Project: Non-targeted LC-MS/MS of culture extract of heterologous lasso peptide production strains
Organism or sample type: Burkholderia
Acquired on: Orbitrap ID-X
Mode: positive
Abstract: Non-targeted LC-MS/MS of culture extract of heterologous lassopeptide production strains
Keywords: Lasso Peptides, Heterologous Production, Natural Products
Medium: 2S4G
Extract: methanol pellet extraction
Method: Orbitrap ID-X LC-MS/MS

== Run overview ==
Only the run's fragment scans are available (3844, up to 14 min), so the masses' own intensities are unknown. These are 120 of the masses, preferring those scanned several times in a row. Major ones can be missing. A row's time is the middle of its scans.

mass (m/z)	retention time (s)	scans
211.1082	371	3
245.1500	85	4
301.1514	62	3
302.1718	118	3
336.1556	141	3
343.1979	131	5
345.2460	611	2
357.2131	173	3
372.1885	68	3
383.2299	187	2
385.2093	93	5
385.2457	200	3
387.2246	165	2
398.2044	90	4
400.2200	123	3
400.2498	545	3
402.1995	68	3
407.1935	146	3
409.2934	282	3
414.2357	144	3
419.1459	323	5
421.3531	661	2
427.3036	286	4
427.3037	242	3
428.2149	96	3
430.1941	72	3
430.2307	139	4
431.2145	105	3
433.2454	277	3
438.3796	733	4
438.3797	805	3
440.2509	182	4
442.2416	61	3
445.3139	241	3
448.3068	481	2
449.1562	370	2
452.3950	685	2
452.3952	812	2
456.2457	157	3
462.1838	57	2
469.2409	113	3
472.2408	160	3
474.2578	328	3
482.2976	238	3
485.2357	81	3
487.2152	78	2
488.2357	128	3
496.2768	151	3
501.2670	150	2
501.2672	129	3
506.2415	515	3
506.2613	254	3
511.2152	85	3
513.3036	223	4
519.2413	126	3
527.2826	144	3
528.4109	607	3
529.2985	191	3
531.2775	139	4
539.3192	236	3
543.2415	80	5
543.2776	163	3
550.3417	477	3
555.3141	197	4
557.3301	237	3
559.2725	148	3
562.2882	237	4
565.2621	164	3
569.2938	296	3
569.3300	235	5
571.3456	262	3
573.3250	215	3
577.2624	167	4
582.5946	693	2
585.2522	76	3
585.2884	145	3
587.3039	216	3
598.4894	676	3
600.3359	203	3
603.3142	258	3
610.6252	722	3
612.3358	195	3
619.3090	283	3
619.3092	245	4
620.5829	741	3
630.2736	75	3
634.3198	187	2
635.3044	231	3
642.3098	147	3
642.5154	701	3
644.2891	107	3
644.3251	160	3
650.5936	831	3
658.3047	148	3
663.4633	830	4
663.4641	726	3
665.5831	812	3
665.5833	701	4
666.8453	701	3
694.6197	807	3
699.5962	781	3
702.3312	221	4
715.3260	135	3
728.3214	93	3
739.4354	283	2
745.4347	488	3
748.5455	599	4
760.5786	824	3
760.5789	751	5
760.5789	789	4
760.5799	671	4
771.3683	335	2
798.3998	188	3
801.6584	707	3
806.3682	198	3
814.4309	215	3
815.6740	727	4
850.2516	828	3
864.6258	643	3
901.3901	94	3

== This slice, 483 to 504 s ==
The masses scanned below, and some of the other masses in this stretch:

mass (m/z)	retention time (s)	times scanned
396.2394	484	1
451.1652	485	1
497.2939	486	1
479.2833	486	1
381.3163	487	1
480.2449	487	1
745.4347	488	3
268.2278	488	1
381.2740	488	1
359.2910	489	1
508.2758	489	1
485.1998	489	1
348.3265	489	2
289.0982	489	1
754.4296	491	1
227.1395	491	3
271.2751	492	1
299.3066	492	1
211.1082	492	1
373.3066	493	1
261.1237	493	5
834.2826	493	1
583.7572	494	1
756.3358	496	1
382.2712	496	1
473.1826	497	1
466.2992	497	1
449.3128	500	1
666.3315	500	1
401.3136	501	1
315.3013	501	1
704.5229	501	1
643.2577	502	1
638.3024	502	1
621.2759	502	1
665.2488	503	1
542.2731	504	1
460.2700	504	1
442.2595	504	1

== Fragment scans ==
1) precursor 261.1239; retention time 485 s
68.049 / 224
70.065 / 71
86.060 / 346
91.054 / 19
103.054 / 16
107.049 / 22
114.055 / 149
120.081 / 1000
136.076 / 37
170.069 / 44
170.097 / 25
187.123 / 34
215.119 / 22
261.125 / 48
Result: Likely formula C14H16N2O3 ([M+H]+, ion C14H17N2O3+). (p = 0.92).
Peaks:
68.049: C4H6N+
70.065: C4H8N+
86.060: C4H8NO+
114.055: C5H8NO2+
120.081: C8H10N+
261.125: precursor

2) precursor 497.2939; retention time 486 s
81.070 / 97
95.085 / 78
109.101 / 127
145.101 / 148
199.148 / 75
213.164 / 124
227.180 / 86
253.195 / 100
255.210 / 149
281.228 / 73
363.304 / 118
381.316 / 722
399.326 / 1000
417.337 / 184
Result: 5b-Cyprinol sulfate, CC(CCCC(CO)COS(=O)(=O)O)C1CCC2C3C(O)CC4CC(O)CCC4(C)C3CC(O)C12C or a close isomer (C27H48O8S, [M+H-2H2O]+). (p = 0.96).
Peaks:
81.070: C6H9+
95.085: C7H11+
109.101: C8H13+
145.101: C11H13+
199.148: C15H19+
213.164: C16H21+
227.180: C17H23+
253.195: C19H25+
255.210: C19H27+
399.326: C27H43O2+ (loss of H2O4S)
417.337: C27H45O3+ (loss of SO3)
Ranked candidates for C27H48O8S [M+H-2H2O]+:
0.07 CC(CCCC(C)(O)COS(=O)(=O)O)C1CCC2C3C(O)CC4CC(O)CCC4(C)C3CC(O)C12C
0.07 5b-Cyprinol sulfate, CC(CCCC(CO)COS(=O)(=O)O)C1CCC2C3C(O)CC4CC(O)CCC4(C)C3CC(O)C12C
0.86 something else

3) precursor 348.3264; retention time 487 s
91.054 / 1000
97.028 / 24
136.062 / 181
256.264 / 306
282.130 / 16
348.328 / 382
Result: Ion formula C23H42NO+; adduct and structure open. (p = 1.00).
Peaks:
91.054: C7H7+
256.264: C16H34NO+ (loss of C7H8)
348.328: precursor

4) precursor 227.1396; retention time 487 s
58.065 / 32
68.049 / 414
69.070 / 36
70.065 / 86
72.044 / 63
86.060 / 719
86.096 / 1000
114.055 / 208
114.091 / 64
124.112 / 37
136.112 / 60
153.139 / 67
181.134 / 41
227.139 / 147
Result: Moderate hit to cyclo(L-Leu-L-4-Hyp), CC(C)CC1NC(=O)C2CC(O)CN2C1=O; C11H18N2O3 as [M+H]+. The formula is firmer than the structure.
Peaks:
58.065: C3H8N+
68.049: C4H6N+
69.070: C5H9+
70.065: C4H8N+
72.044: C3H6NO+
86.060: C4H8NO+
86.096: C5H12N+
114.055: C5H8NO2+
114.091: C6H12NO+
124.112: C8H14N+
136.112: C9H14N+ (loss of C2H5NO3)
153.139: C9H17N2+ (loss of C2H2O3)
181.134: C10H17N2O+ (loss of CH2O2)
227.139: precursor

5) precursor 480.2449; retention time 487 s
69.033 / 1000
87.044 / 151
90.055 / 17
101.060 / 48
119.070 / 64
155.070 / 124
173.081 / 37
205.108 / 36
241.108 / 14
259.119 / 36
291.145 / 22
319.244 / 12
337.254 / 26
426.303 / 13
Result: Likely formula C21H34O11 ([M+NH4]+, ion C21H38NO11+). (p = 0.99).
Peaks:
69.033: C4H5O+
87.044: C4H7O2+
101.060: C5H9O2+
119.070: C5H11O3+
155.070: C8H11O3+
Ranked candidates for C21H34O11 [M+NH4]+:
0.20 COC(=O)CC(C)OC(=O)CC(C)OC(=O)CC(C)OC(=O)CC(C)OC(=O)CC(C)O (in silico)
0.80 something else

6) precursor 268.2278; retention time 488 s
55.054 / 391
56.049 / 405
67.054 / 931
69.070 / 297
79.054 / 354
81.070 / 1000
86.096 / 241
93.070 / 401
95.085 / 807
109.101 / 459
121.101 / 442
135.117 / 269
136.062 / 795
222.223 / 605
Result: Ion formula C16H30NO2+; adduct and structure open. (p = 0.98).
Peaks:
55.054: C4H7+
56.049: C3H6N+
67.054: C5H7+
69.070: C5H9+
79.054: C6H7+
81.070: C6H9+
86.096: C5H12N+
93.070: C7H9+
95.085: C7H11+
109.101: C8H13+
121.101: C9H13+
135.117: C10H15+
222.223: C15H28N+ (loss of CH2O2)

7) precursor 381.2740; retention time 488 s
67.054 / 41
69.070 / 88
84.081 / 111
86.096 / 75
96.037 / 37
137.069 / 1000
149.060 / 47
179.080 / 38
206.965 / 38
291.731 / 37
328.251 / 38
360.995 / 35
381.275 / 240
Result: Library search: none. Tentative formulas, best first: C21H37N2O4+, score 0.22. Fragments with one fitting formula: 86.096 C5H12N+, 84.081 C5H10N+, 69.070 C5H9+.

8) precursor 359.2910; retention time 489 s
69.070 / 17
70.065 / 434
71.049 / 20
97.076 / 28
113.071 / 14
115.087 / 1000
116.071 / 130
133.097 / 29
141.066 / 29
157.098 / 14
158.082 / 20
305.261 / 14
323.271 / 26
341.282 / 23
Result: Tentatively 3-hydroxytetradecanoyl ornithine, CCCCCCCCCCCC(O)CC(=O)NC(CCCN)C(=O)O or a related isomer (C19H38N2O4, [M+H]+). (p = 0.70). Class: Carboxylic acids and derivatives.
Peaks:
70.065: C4H8N+
115.087: C5H11N2O+
116.071: C5H10NO2+

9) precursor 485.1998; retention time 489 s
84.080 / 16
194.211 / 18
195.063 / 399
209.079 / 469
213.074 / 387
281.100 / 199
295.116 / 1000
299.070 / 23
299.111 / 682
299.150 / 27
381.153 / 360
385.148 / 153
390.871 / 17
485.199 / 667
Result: Appears at about the same time as scan 5, and the two masses fit one molecule, C21H34O11, as [M+NH4]+ there and [M+Na]+ here. That would make the ion C21H34NaO11+.
Peaks:
195.063: C8H12NaO4+
209.079: C9H14NaO4+
213.074: C8H14NaO5+
281.100: C12H18NaO6+
295.116: C13H20NaO6+
299.111: C12H20NaO7+
381.153: C17H26NaO8+
485.199: precursor
Ranked candidates for C21H34O11 [M+Na]+:
0.23 COC(=O)CC(C)OC(=O)CC(C)OC(=O)CC(C)OC(=O)CC(C)OC(=O)CC(C)O (in silico)
0.77 something else

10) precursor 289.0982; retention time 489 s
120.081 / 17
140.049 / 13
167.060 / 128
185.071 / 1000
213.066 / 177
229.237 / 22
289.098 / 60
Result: Tentatively Eudistomin y1, O=C(c1ccc(O)cc1)c1nccc2c1[nH]c1ccccc12 (C18H12N2O2, [M+H]+). (p = 0.54).
Peaks:
167.060: C11H7N2+
185.071: C11H9N2O+
213.066: C12H9N2O2+ (loss of C6H4)
289.098: precursor
Ranked candidates for C18H12N2O2 [M+H]+:
0.54 Eudistomin y1, O=C(c1ccc(O)cc1)c1nccc2c1[nH]c1ccccc12
0.46 something else

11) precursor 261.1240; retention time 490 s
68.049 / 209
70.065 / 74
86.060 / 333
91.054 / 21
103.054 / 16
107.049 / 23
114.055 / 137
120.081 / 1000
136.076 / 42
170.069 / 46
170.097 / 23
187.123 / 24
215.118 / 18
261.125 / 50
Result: Likely formula C14H16N2O3 ([M+H]+, ion C14H17N2O3+). (p = 0.93). Class: Carboxylic acids and derivatives.
Peaks:
68.049: C4H6N+
70.065: C4H8N+
86.060: C4H8NO+
114.055: C5H8NO2+
120.081: C8H10N+
136.076: C8H10NO+
261.125: precursor

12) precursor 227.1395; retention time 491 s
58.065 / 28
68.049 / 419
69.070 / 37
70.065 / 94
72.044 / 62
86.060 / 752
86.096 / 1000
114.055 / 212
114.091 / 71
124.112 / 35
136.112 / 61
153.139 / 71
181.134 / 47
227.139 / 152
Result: [M+H]+ of C11H18N2O3. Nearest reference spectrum cyclo(L-Leu-L-4-Hyp), O=C1C(CC(C)C)NC(=O)C2CC(O)CN12; the fit is partial, so an isomer is as likely.
Peaks:
58.065: C3H8N+
68.049: C4H6N+
69.070: C5H9+
70.065: C4H8N+
72.044: C3H6NO+
86.060: C4H8NO+
86.096: C5H12N+
114.055: C5H8NO2+
114.091: C6H12NO+
124.112: C8H14N+
136.112: C9H14N+ (loss of C2H5NO3)
153.139: C9H17N2+ (loss of C2H2O3)
181.134: C10H17N2O+ (loss of CH2O2)
227.139: precursor

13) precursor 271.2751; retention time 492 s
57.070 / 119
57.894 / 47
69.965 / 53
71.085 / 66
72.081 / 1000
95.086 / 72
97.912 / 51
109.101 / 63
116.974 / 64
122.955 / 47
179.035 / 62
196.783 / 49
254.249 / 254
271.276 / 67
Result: Likely formula C16H34N2O ([M+H]+, ion C16H35N2O+). (p = 0.94). Class: Fatty Acyls.
Peaks:
57.070: C4H9+
71.085: C5H11+
72.081: C4H10N+
95.086: C7H11+
109.101: C8H13+
254.249: C16H32NO+ (loss of NH3)
271.276: precursor

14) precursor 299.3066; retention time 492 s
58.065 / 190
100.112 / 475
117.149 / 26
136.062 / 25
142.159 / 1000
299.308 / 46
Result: Ion formula C18H39N2O+; adduct and structure open. (p = 0.90).
Peaks:
58.065: C3H8N+
100.112: C6H14N+
142.159: C9H20N+
299.308: precursor

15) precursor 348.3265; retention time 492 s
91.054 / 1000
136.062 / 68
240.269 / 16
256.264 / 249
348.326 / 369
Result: Likely formula C23H42NO ([M]+, ion C23H42NO+). (p = 0.90). Class: Benzene and substituted derivatives.
Peaks:
91.054: C7H7+
256.264: C16H34NO+ (loss of C7H8)
348.326: precursor
Ranked candidates for C23H42NO [M]+:
0.16 CCCCCCCCCCCCC(O)C[N+](C)(C)Cc1ccccc1 (in silico)
0.84 something else

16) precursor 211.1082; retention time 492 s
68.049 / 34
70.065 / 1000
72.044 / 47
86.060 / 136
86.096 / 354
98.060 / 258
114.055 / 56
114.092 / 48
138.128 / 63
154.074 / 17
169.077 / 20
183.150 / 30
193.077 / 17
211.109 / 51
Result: Likely formula C10H14N2O3 ([M+H]+, ion C10H15N2O3+). (p = 0.98).
Peaks:
70.065: C4H8N+
72.044: C3H6NO+
86.060: C4H8NO+
86.096: C5H12N+
98.060: C5H8NO+
114.055: C5H8NO2+ (loss of C5H7NO)
114.092: C6H12NO+ (loss of C4H3NO2)
211.109: precursor
Ranked candidates for C10H14N2O3 [M+H]+:
0.35 Cyclic-Pro-hyp, O=C1C2CC(O)CN2C(=O)C2CCCN12
0.65 something else

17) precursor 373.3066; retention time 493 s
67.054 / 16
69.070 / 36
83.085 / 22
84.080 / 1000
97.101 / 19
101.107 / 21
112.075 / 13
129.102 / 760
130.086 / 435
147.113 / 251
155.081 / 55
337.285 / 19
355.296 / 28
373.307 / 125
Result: Likely formula C20H40N2O4 ([M+H]+, ion C20H41N2O4+). (p = 1.00). Class: Carboxylic acids and derivatives.
Peaks:
84.080: C5H10N+
129.102: C6H13N2O+
130.086: C6H12NO2+
147.113: C6H15N2O2+
155.081: C7H11N2O2+
373.307: precursor
Ranked candidates for C20H40N2O4 [M+H]+:
0.12 3-hydroxytetradecanoyl lysine, CCCCCCCCCCCC(O)CC(=O)NC(CCCCN)C(=O)O (in silico)
0.88 something else

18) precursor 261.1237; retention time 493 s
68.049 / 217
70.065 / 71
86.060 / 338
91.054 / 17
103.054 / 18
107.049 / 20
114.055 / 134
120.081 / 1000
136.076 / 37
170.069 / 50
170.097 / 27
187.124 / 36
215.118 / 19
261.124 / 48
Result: Likely formula C14H16N2O3 ([M+H]+, ion C14H17N2O3+). (p = 0.92).
Peaks:
68.049: C4H6N+
70.065: C4H8N+
86.060: C4H8NO+
114.055: C5H8NO2+
120.081: C8H10N+
261.124: precursor

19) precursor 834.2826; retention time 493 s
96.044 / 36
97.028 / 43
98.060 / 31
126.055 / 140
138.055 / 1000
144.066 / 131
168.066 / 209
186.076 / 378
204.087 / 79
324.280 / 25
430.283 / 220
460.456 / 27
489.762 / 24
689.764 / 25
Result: Tentatively UDP-3-O-[(3R)-3-hydroxytetradecanoyl]-N-acetyl-glucosamine, CCCCCCCCCCCC(O)CC(=O)OC1C(O)C(CO)OC(OP(=O)(O)OP(=O)(O)OCC2OC(n3ccc(=O)[nH]c3=O)C(O)C2O)C1NC(C)=O or a related isomer (C31H53N3O19P2, [M+H]+). (p = 0.52).
Peaks:
97.028: C5H5O2+
126.055: C6H8NO2+
138.055: C7H8NO2+
144.066: C6H10NO3+
168.066: C8H10NO3+
186.076: C8H12NO4+
204.087: C8H14NO5+
430.283: C21H41N3O4P+

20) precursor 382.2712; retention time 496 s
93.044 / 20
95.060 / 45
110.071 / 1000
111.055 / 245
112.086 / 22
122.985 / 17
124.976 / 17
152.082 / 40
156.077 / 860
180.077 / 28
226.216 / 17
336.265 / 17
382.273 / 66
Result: Likely formula C20H35N3O4 ([M+H]+, ion C20H36N3O4+). (p = 0.98).
Peaks:
95.060: C5H7N2+
110.071: C5H8N3+
111.055: C5H7N2O+
156.077: C6H10N3O2+
382.273: precursor

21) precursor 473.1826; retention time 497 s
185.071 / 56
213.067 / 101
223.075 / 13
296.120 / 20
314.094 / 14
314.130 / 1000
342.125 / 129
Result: Likely formula C26H24N4O5 ([M+H]+, ion C26H25N4O5+). (p = 0.95).
Peaks:
185.071: C11H9N2O+
213.067: C12H9N2O2+
314.130: C22H18O2+•
342.125: C23H18O3+•
Ranked candidates for C26H24N4O5 [M+H]+:
0.11 O=C(NC(Cc1ccccc1)C(=O)N1CC(O)CC1C(=O)O)c1cc2c(cn1)[nH]c1ccccc12 (in silico)
0.89 something else

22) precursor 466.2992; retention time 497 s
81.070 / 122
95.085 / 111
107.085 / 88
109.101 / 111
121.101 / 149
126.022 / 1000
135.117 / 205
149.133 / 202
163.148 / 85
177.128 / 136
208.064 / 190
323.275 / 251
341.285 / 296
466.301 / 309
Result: [M+H-H2O]+ of Taurolithocholic acid (C26H45NO5S); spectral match. C(C)(CCC(=O)NCCS(=O)(=O)O)C1CCC2C3CCC4CC(O)CCC4(C)C3CCC12C Regioisomers cannot be ruled out by MS2.
Peaks:
81.070: C6H9+
95.085: C7H11+
107.085: C8H11+
109.101: C8H13+
121.101: C9H13+
126.022: C2H8NO3S+
135.117: C10H15+
149.133: C11H17+
163.148: C12H19+
177.128: C12H17O+
208.064: C7H14NO4S+ (piece *C(C)CCC(=O)NCCS(=O)(=O)O)
323.275: C24H35+
341.285: C24H37O+
466.301: precursor

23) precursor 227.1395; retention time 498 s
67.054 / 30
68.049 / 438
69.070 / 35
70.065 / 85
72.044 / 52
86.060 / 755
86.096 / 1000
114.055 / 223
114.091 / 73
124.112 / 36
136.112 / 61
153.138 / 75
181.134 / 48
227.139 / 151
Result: [M+H]+ of C11H18N2O3. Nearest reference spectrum cyclo(L-Leu-L-4-Hyp), CC(C)CC1NC(=O)C2CC(O)CN2C1=O; the fit is partial, so an isomer is as likely.
Peaks:
67.054: C5H7+
68.049: C4H6N+
69.070: C5H9+
70.065: C4H8N+
72.044: C3H6NO+
86.060: C4H8NO+
86.096: C5H12N+
114.055: C5H8NO2+
114.091: C6H12NO+
124.112: C8H14N+
136.112: C9H14N+ (loss of C2H5NO3)
153.138: C9H17N2+ (loss of C2H2O3)
181.134: C10H17N2O+ (loss of CH2O2)
227.139: precursor

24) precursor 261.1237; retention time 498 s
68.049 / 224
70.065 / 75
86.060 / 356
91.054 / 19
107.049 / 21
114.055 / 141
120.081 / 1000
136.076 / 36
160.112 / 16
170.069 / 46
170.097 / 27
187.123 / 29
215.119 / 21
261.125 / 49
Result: Likely formula C14H16N2O3 ([M+H]+, ion C14H17N2O3+). (p = 0.92). Class: Carboxylic acids and derivatives.
Peaks:
68.049: C4H6N+
70.065: C4H8N+
86.060: C4H8NO+
114.055: C5H8NO2+
120.081: C8H10N+
261.125: precursor

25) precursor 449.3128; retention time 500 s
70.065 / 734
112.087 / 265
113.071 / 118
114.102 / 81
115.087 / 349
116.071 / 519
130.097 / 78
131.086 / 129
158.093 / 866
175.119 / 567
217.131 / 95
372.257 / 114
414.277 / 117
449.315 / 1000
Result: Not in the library, but it fragments like 3-hydroxylauroyl arginine (CCCCCCCCCC(O)CC(=O)NC(=N)NCCCC(N)C(=O)O) offset by +76.0313 = +C6H4. Ion C24H41N4O4+, neutral C24H40N4O4. The link is tentative.
Peaks:
70.065: C4H8N+
112.087: C5H10N3+
113.071: C5H9N2O+
114.102: C5H12N3+
115.087: C5H11N2O+
116.071: C5H10NO2+
130.097: C5H12N3O+
158.093: C6H12N3O2+
175.119: C6H15N4O2+
414.277: C24H36N3O3+ (loss of H2O + NH3)
449.315: precursor

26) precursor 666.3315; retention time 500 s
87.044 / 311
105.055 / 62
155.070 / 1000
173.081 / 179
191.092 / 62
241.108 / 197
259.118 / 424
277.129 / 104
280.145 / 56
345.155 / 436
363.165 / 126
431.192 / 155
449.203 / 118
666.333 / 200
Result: Likely formula C30H48O15 ([M+NH4]+, ion C30H52NO15+). (p = 0.97). Class: Carboxylic acids and derivatives.
Peaks:
87.044: C4H7O2+
105.055: C4H9O3+
155.070: C8H11O3+
173.081: C8H13O4+
191.092: C8H15O5+
241.108: C12H17O5+
259.118: C12H19O6+
277.129: C12H21O7+
345.155: C16H25O8+
363.165: C16H27O9+
431.192: C20H31O10+
449.203: C20H33O11+
666.333: precursor
Ranked candidates for C30H48O15 [M+NH4]+:
0.14 CCOC(=O)CC(C)OC(=O)CC(C)OC(=O)CC(C)OC(=O)CC(C)OC(=O)CC(C)OC(=O)CC(C)OC(=O)CC(C)O (in silico)
0.86 something else

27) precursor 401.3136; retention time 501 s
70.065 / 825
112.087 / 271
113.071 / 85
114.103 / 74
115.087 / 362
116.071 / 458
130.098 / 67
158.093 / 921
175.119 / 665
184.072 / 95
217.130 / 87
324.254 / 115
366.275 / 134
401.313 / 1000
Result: Neutral formula C20H40N4O4 ([M+H]+); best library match 3-hydroxytetradecanoyl arginine, SMILES CCCCCCCCCCCC(O)CC(=O)NC(CCCNC(=N)N)C(=O)O. Branching and double-bond position are not determined by this spectrum.
Peaks:
70.065: C4H8N+
112.087: C5H10N3+
113.071: C5H9N2O+
114.103: C5H12N3+
115.087: C5H11N2O+
116.071: C5H10NO2+
130.098: C5H12N3O+
158.093: C6H12N3O2+
175.119: C6H15N4O2+
217.130: C8H17N4O3+
324.254: C19H34NO3+ (loss of CH7N3O)
366.275: C20H36N3O3+ (loss of H2O + NH3)
401.313: precursor

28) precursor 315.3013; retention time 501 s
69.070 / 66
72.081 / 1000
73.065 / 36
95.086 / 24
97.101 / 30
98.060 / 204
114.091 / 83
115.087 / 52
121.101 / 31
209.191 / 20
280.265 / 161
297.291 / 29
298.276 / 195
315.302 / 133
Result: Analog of 3-hydroxylauroyl putrescine (CCCCCCCCCC(O)CC(=O)NCCCCN); mass difference +28.0313, +C2H4. Likely C18H38N2O2, observed as [M+H]+. Probably C2H4 more (chain two carbons longer, or two methyls); the site is not known. The formula is firmer than the structure.
Peaks:
69.070: C5H9+
72.081: C4H10N+
73.065: C4H9O+
95.086: C7H11+
97.101: C7H13+
98.060: C5H8NO+
114.091: C6H12NO+
115.087: C5H11N2O+
121.101: C9H13+
280.265: C18H34NO+ (loss of H2O + NH3)
297.291: C18H37N2O+ (loss of H2O)
315.302: precursor

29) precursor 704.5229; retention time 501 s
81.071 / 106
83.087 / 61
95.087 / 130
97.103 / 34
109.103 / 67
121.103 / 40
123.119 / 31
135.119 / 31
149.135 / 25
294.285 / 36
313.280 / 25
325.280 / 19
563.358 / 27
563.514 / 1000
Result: Ion formula C38H75NO8P+; adduct and structure open. (p = 0.91).
Peaks:
563.514: C33H72O4P+

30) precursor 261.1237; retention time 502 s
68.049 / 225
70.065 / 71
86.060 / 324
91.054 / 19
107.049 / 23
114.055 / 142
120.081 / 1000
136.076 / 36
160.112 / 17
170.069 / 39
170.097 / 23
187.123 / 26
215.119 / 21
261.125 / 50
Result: Likely formula C14H16N2O3 ([M+H]+, ion C14H17N2O3+). (p = 0.92).
Peaks:
68.049: C4H6N+
70.065: C4H8N+
86.060: C4H8NO+
114.055: C5H8NO2+
120.081: C8H10N+
261.125: precursor

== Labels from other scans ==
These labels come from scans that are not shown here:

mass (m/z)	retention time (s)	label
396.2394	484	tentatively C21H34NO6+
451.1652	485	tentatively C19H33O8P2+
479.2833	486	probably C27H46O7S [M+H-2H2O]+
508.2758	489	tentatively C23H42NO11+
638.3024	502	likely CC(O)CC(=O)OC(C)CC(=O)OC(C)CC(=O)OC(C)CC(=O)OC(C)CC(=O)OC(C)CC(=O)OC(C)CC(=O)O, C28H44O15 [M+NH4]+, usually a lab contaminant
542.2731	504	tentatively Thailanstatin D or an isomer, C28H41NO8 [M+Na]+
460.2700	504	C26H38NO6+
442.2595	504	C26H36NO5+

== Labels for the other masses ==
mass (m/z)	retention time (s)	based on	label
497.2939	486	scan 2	5b-Cyprinol sulfate or an isomer, C27H48O8S [M+H-2H2O]+
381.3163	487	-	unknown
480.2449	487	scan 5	probably C21H34O11 [M+NH4]+
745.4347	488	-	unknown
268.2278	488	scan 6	C16H30NO2+
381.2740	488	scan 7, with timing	probably [M+Na]+ of the molecule that gives 359.2910 (tentatively 3-hydroxytetradecanoyl ornithine or an isomer)
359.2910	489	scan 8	tentatively 3-hydroxytetradecanoyl ornithine or an isomer, C19H38N2O4 [M+H]+
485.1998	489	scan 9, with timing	probably [M+Na]+ of the molecule that gives 480.2449 (C21H34O11)
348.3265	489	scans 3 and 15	probably C23H42NO [M]+
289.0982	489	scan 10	tentatively Eudistomin y1, C18H12N2O2 [M+H]+
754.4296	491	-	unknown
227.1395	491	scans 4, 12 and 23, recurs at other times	tentatively cyclo(L-Leu-L-4-Hyp) or an isomer, C11H18N2O3 [M+H]+ (perhaps background, or a peak's tail)
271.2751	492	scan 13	probably C16H34N2O [M+H]+
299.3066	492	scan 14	C18H39N2O+
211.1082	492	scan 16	probably C10H14N2O3 [M+H]+
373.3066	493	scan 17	probably C20H40N2O4 [M+H]+
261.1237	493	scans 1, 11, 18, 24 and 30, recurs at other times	probably C14H16N2O3 [M+H]+ (perhaps background, or a peak's tail)
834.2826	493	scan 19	tentatively UDP-3-O-[(3R)-3-hydroxytetradecanoyl]-N-acetyl-glucosamine or an isomer, C31H53N3O19P2 [M+H]+
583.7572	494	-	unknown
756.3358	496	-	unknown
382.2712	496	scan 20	probably C20H35N3O4 [M+H]+
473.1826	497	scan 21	probably C26H24N4O5 [M+H]+
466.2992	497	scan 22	putatively Taurolithocholic acid, C26H45NO5S [M+H-H2O]+
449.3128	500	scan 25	C24H41N4O4+
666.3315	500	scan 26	probably C30H48O15 [M+NH4]+
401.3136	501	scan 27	putatively 3-hydroxytetradecanoyl arginine or an isomer, C20H40N4O4 [M+H]+
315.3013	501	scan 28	probably C18H38N2O2 [M+H]+
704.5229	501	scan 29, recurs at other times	C38H75NO8P+ (perhaps background, or a peak's tail)
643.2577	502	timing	probably [M+Na]+ of the molecule that gives 638.3024 (C28H44O15), usually a lab contaminant
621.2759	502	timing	probably [M+H]+ of the molecule that gives 638.3024 (C28H44O15), usually a lab contaminant
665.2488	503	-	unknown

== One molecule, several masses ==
- At 487 s, 2 masses probably come from one molecule, C21H34O11: 480.2449 [M+NH4]+ and 485.1998 [M+Na]+.
- At 489 s, 2 masses probably come from one molecule, tentatively 3-hydroxytetradecanoyl ornithine or an isomer (C19H38N2O4): 359.2910 [M+H]+ and 381.2740 [M+Na]+.
- At 502 s, 3 masses probably come from one molecule, likely CC(O)CC(=O)OC(C)CC(=O)OC(C)CC(=O)OC(C)CC(=O)OC(C)CC(=O)OC(C)CC(=O)OC(C)CC(=O)O (C28H44O15), usually a lab contaminant: 638.3024 [M+NH4]+, 621.2759 [M+H]+ and 643.2577 [M+Na]+.